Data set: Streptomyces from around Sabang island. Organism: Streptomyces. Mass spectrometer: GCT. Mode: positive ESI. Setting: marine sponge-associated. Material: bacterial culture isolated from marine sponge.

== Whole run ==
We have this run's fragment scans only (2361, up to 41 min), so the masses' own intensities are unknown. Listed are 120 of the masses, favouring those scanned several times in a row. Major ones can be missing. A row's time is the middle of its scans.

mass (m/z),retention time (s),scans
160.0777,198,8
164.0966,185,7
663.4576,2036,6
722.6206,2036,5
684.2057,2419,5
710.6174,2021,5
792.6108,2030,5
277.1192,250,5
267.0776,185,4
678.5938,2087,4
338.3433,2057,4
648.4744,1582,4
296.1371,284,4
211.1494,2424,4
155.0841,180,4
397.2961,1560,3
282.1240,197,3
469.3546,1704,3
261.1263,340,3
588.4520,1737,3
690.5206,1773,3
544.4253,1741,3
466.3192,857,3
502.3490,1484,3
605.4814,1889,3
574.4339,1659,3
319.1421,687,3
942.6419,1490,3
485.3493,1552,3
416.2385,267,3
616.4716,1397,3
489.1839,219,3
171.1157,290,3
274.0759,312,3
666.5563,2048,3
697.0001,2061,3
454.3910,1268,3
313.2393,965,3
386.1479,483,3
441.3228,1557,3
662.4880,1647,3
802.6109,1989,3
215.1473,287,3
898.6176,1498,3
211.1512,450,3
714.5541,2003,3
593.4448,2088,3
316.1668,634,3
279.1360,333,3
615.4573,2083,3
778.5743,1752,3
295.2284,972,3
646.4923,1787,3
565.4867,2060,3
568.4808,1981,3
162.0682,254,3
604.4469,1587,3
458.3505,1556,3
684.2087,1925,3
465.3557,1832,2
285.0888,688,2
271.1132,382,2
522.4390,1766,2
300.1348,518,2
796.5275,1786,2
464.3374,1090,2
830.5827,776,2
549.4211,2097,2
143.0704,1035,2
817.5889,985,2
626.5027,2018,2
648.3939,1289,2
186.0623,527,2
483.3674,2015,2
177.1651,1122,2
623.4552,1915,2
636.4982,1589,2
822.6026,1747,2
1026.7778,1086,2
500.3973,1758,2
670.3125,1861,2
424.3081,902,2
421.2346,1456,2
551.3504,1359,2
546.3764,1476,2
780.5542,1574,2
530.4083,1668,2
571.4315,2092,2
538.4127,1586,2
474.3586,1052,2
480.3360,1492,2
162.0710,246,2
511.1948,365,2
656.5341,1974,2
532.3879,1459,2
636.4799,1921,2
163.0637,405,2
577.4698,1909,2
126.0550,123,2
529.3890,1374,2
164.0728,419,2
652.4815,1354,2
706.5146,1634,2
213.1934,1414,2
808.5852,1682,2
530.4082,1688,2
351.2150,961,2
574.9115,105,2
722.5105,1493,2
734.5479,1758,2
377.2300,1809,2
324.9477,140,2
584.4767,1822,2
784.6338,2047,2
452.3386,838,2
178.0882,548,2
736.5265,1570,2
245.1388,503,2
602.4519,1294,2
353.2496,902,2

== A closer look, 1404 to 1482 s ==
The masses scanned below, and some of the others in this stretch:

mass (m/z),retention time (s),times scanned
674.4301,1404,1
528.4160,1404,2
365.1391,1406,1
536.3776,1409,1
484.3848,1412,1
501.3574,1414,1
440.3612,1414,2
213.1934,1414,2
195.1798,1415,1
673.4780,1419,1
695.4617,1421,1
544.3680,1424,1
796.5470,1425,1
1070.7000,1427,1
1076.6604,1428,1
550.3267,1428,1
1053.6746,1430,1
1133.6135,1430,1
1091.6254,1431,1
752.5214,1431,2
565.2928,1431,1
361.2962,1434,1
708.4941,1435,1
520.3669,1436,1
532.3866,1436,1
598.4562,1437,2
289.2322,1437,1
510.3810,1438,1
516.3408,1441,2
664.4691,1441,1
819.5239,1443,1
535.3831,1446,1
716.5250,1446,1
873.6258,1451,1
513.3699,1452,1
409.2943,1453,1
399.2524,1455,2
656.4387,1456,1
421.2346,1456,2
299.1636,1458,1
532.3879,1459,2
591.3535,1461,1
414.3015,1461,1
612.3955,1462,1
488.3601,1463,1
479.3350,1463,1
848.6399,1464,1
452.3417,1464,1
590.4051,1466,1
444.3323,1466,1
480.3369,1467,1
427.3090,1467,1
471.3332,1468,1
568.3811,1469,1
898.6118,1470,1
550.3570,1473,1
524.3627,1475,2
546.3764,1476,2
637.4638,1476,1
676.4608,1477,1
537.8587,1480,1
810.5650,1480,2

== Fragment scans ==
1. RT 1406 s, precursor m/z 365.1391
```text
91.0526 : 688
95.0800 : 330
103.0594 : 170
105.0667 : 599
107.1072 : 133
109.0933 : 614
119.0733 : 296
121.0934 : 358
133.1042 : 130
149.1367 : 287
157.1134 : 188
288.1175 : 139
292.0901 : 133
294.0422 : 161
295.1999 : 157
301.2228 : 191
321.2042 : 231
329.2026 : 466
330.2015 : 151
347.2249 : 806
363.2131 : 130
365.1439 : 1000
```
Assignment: No formula scored well. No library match.

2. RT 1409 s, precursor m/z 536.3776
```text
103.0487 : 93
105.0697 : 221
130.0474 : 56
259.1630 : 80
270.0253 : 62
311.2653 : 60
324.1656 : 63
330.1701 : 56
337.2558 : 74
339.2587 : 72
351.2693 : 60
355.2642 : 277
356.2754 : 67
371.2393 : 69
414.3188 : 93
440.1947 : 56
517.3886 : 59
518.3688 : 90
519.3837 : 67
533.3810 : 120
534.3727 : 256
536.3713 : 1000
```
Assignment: Losses from the precursor: H2O to 518.3688. Small ions: 105.0697 C8H9+. No formula scored well. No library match.

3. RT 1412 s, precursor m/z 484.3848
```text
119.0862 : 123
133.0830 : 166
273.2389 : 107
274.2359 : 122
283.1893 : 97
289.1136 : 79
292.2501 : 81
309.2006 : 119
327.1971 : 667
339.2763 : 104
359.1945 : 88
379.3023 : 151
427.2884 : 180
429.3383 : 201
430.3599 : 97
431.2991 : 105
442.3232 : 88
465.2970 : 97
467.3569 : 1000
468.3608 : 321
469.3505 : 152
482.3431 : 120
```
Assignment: Losses from the precursor: NH3 to 467.3569. Small ions: 119.0862 C9H11+. No formula scored well. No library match.

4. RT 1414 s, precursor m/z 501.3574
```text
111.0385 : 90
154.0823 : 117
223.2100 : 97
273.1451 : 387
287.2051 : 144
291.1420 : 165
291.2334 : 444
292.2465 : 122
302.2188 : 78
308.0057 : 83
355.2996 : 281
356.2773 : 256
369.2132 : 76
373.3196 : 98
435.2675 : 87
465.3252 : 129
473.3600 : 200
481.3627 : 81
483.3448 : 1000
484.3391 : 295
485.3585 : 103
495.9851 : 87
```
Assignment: Losses from the precursor: H2O to 483.3448, CO to 473.3600, C6H10O4 to 355.2996. No formula scored well. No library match.

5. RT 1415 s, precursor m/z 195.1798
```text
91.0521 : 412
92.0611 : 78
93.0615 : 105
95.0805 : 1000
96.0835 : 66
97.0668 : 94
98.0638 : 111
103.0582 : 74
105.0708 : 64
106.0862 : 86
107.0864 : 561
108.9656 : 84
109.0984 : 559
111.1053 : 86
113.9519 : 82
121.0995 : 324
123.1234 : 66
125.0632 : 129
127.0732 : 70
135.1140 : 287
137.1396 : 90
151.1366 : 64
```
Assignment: Small ions: 106.0862 C4H12NO2+. No formula scored well. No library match.

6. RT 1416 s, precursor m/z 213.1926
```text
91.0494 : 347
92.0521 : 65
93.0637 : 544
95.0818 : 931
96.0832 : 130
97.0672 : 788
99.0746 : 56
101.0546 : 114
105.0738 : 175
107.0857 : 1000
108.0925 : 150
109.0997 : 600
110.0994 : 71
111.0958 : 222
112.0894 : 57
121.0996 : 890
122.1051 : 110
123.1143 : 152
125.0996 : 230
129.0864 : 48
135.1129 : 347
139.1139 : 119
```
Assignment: No formula scored well. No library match.

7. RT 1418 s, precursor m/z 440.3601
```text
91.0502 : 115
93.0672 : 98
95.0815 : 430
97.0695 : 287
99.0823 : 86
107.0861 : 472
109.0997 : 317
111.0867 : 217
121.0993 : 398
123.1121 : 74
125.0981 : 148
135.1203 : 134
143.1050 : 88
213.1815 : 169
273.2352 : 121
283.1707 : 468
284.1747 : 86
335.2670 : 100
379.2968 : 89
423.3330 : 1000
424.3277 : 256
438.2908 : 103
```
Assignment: Ion formula probably C22H50NO7+. This spectrum alone may not be enough to confirm it. Much of the strong signal is not assigned to this ion.

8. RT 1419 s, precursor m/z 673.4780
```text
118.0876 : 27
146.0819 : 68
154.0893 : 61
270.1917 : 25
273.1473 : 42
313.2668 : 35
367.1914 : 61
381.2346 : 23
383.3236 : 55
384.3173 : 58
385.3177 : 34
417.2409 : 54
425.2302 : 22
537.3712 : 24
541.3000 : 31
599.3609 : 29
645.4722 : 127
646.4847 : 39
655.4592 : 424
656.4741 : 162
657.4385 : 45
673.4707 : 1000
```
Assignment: Small ions: 146.0819 C6H12NO3+, 118.0876 C5H12NO2+. No formula scored well. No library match.

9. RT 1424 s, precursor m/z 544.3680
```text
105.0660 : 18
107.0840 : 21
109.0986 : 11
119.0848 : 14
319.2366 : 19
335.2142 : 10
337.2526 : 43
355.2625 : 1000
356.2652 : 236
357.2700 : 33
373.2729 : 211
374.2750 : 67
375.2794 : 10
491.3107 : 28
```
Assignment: Likely formula C32H46O6 ([M+NH4]+, ion C32H50NO6+). (p = 0.76). Class: Steroids and steroid derivatives.
Fragment ions: 373.2729: C24H37O3+; 355.2625: C24H35O2+; 337.2526: C24H33O+

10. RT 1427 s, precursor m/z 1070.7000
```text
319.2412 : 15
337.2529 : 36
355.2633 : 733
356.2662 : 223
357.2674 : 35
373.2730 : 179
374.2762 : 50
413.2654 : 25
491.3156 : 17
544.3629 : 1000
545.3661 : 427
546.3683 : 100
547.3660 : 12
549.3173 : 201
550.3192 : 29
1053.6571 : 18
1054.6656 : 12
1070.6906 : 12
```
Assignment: Comes out with scan 9, and together they fit one molecule, C32H46O6, as [M+NH4]+ there and [2M+NH4]+ here. So this ion is probably C64H96NO12+.

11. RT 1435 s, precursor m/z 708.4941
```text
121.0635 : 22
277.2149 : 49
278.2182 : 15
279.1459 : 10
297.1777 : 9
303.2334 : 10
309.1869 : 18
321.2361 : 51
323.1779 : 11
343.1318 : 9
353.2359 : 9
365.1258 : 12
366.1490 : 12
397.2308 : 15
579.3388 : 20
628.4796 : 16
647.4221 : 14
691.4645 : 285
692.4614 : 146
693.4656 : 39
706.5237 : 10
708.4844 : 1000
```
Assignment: Losses from the precursor: NH3 to 691.4645. No formula scored well. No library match.

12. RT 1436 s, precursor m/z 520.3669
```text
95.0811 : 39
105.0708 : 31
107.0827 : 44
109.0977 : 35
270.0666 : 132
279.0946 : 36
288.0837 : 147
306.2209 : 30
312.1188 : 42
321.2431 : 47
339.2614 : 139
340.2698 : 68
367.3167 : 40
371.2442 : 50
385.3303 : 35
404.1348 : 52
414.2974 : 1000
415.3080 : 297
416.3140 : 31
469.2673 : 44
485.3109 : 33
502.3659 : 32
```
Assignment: Ion formula probably C30H50NO6+. (p = 0.86).
Fragment ions: 415.3080: C23H43O6+; 371.2442: C20H35O6+; 321.2431: C20H33O3+

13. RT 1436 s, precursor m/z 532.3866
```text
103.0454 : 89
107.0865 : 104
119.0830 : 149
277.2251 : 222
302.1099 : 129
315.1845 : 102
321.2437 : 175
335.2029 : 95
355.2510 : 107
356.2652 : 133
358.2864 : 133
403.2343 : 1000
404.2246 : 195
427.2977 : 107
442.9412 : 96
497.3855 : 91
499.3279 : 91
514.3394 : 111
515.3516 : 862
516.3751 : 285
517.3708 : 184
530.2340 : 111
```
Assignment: Small ions: 107.0865 C8H11+. No formula scored well. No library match.

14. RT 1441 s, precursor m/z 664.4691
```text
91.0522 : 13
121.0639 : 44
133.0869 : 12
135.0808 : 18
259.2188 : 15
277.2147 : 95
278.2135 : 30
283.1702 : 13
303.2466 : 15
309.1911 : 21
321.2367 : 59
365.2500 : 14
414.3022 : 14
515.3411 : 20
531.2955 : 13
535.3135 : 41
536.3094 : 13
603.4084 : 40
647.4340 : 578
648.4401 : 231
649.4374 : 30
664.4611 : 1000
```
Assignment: Likely formula C34H62O11 ([M+NH4]+, ion C34H66NO11+). (p = 0.95).
Candidates for C34H62O11 [M+NH4]+, with the chance of each: Oxtoxynol-10, CC(C)(C)CC(C)(C)c1ccc(OCCOCCOCCOCCOCCOCCOCCOCCOCCOCCO)cc1, p=0.48; CCCCCC(C)(C)c1ccc(OCCOCCOCCOCCOCCOCCOCCOCCOCCOCCO)cc1, p=0.07; CCCCCCCCc1ccc(OCCOCCOCCOCCOCCOCCOCCOCCOCCOCCO)cc1, p=0.04; CCCCCCCCc1ccccc1OCCOCCOCCOCCOCCOCCOCCOCCOCCOCCO, p=0.04; other, p=0.37
Fragment ions: 664.4611: precursor; 647.4340: C34H63O11+ (loss of NH3); 603.4084: C32H59O10+ (loss of C2H7NO); 535.3135: C26H47O11+; 278.2135: C17H28NO2+; 121.0639: C8H9O+

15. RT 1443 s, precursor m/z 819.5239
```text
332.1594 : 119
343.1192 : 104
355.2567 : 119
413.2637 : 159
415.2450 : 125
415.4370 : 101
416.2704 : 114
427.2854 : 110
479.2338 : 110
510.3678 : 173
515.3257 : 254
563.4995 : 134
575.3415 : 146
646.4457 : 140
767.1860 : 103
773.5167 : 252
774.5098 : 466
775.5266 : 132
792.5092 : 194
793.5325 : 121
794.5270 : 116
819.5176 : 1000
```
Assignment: Losses from the precursor: HCN to 792.5092, CH2O2 to 773.5167. No formula scored well. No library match.

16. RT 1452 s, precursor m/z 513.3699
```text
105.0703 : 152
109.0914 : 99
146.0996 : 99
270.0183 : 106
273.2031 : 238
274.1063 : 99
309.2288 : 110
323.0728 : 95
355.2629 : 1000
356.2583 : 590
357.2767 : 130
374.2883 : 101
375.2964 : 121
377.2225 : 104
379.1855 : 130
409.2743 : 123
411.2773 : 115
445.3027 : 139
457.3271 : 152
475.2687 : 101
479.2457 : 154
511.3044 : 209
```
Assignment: Small ions: 105.0703 C8H9+. No formula scored well. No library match.

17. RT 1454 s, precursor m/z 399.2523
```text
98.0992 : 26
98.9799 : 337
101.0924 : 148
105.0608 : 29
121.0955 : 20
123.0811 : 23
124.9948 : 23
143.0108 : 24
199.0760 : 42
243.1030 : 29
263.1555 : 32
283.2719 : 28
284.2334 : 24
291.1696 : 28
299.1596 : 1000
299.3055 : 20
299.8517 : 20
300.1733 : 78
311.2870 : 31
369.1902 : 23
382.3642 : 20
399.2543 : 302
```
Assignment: Ion formula C18H40O7P+; adduct and structure open. A better scan would help confirm this.

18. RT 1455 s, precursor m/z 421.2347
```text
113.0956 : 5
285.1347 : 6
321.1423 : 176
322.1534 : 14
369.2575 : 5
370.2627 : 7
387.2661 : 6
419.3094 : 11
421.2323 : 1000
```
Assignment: Tentatively Tri(butoxyethyl)phosphate, CCCCOCCOP(=O)(OCCOCCCC)OCCOCCCC (C18H39O7P, [M+Na]+). (p = 0.69).
Candidates for C18H39O7P [M+Na]+, with the chance of each: Tri(butoxyethyl)phosphate, CCCCOCCOP(=O)(OCCOCCCC)OCCOCCCC, p=0.69; other, p=0.31
Fragment ions: 421.2323: precursor; 321.1423: C12H27NaO6P+

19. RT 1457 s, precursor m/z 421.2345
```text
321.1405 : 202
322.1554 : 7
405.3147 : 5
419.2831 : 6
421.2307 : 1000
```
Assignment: Ion formula C18H39NaO7P+; adduct and structure open. This ion alone may not settle the call.

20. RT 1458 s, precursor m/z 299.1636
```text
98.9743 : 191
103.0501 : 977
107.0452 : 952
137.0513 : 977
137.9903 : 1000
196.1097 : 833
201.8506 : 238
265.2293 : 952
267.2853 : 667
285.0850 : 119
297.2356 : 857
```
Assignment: Ion formula C12H28O6P+; adduct and structure open. Possibly formed in the source.

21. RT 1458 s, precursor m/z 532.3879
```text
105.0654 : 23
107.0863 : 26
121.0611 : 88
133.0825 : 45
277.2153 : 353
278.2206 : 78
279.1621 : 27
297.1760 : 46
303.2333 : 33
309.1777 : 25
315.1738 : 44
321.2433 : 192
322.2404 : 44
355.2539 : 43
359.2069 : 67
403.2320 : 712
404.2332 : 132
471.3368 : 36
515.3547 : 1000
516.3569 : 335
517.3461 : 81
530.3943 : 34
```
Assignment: Ion formula C28H54NO8+; adduct and structure open. (p = 0.91). Class: Benzene and substituted derivatives.
Fragment ions: 403.2320: C20H35O8+; 359.2069: C18H31O7+; 277.2153: C18H29O2+

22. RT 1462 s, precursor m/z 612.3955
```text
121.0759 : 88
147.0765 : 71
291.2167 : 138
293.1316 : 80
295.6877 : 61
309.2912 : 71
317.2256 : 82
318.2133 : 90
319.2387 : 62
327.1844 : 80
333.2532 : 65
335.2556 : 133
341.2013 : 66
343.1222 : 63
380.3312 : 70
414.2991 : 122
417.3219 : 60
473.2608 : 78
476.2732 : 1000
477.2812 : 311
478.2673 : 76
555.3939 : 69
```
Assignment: Small ions: 147.0765 C5H11N2O3+, 121.0759 C7H9N2+. No formula scored well. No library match.

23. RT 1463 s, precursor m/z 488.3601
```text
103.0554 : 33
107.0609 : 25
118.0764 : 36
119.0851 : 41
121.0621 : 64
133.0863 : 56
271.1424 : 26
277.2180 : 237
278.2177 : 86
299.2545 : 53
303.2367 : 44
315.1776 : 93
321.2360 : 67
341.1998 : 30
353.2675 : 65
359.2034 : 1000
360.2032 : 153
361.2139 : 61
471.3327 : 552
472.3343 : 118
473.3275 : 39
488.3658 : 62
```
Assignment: Ion formula probably C26H50NO7+. This spectrum alone may not be enough to confirm it.

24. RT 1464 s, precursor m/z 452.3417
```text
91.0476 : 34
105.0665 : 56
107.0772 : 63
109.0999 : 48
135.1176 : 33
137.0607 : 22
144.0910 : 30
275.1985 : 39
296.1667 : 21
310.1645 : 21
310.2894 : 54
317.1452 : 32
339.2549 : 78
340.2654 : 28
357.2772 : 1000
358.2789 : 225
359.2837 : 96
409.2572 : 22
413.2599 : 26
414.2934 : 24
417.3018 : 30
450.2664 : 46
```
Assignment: Ion formula probably C26H46NO5+. (p = 0.58).
Candidates for C26H42O5 [M+NH4]+, with the chance of each: CC(=O)OC1CCC2(C)C(C1)CC(O)C1C2CCC2(C)C(C(C)CCC(=O)O)CCC12, p=0.18; CC(=O)OC1CC2CC(O)CCC2(C)C2CCC3(C)C(C(C)CCC(=O)O)CCC3C12, p=0.09; CC(=O)OC1CCC2(C)C3CCC4(C)C(C(C)CCC(=O)O)CCC4C3CCC2(O)C1, p=0.03; other, p=0.70
Fragment ions: 357.2772: C24H37O2+; 339.2549: C20H35O4+

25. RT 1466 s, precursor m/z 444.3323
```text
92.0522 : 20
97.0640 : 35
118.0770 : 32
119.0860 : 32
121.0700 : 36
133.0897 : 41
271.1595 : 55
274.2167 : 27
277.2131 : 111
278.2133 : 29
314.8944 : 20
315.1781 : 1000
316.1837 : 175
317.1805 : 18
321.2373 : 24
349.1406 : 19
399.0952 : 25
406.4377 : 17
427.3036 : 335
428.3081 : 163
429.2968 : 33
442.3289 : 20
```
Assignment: Ion formula C24H46NO6+; adduct and structure open.

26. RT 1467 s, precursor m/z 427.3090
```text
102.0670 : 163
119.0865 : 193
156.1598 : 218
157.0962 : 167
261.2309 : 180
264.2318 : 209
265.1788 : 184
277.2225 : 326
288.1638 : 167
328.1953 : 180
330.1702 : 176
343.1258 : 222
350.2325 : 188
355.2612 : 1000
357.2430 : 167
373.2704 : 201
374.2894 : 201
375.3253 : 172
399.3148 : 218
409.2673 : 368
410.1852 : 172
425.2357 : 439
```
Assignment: Ion formula probably C24H43O6+. This ion alone may not settle the call. Much of the strong signal is not assigned to this ion.

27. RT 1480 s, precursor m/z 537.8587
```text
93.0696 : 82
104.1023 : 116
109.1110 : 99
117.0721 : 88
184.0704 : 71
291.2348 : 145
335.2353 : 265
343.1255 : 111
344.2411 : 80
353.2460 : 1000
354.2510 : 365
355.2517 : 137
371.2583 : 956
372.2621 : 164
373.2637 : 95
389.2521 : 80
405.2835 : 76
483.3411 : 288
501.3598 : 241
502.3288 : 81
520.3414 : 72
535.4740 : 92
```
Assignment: Small ions: 93.0696 C7H9+. No formula scored well. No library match.

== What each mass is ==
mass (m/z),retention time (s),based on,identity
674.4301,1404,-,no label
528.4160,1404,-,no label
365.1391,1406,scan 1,no label
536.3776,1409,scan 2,no label
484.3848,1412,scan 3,no label
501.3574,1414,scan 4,no label
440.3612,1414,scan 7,tentatively C22H50NO7+ (the spectrum may be mixed)
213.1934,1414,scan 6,no label
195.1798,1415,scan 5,no label
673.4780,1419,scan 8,no label
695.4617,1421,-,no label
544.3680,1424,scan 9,probably C32H46O6 [M+NH4]+
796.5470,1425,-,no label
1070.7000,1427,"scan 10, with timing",probably [2M+NH4]+ of the molecule that gives 544.3680 (C32H46O6)
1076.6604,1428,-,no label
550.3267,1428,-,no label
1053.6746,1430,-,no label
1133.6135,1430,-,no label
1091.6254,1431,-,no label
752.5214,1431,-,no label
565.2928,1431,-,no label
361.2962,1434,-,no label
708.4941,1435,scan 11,no label
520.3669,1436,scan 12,tentatively C30H50NO6+
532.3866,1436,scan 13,no label
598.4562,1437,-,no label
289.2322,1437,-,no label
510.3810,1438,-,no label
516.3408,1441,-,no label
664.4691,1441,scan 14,probably C34H62O11 [M+NH4]+
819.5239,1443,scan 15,no label
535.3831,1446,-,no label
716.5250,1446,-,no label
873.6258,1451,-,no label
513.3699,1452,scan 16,no label
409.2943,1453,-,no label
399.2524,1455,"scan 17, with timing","probably [M+H]+ of the molecule that gives 421.2346 (tentatively Tri(butoxyethyl)phosphate), usually a lab contaminant"
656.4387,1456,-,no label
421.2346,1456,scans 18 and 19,"tentatively Tri(butoxyethyl)phosphate, C18H39O7P [M+Na]+, usually a lab contaminant"
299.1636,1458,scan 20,probably C12H28O6P+
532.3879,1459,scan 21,C28H54NO8+
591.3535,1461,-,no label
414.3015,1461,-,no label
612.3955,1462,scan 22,no label
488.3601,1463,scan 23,tentatively C26H50NO7+
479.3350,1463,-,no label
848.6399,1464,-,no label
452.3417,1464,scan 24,tentatively C26H46NO5+
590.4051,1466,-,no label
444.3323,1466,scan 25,probably C24H46NO6+
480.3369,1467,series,"likely an ethoxylated polymer, in a series 44.026 Da apart in neutral mass"
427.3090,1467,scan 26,tentatively C24H43O6+ (the spectrum may be mixed)
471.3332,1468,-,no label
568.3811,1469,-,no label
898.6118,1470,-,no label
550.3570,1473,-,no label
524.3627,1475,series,"likely an ethoxylated polymer, in a series 44.026 Da apart in neutral mass"
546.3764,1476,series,"likely an ethoxylated polymer, in a series 44.026 Da apart in neutral mass"
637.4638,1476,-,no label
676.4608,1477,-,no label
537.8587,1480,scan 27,no label
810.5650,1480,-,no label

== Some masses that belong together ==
- At 1424 s, 2 masses probably come from one molecule, C32H46O6: 544.3680 [M+NH4]+ and 1070.7000 [2M+NH4]+.
- At 1456 s, 2 masses probably come from one molecule, tentatively Tri(butoxyethyl)phosphate (C18H39O7P), usually a lab contaminant: 421.2346 [M+Na]+ and 399.2524 [M+H]+.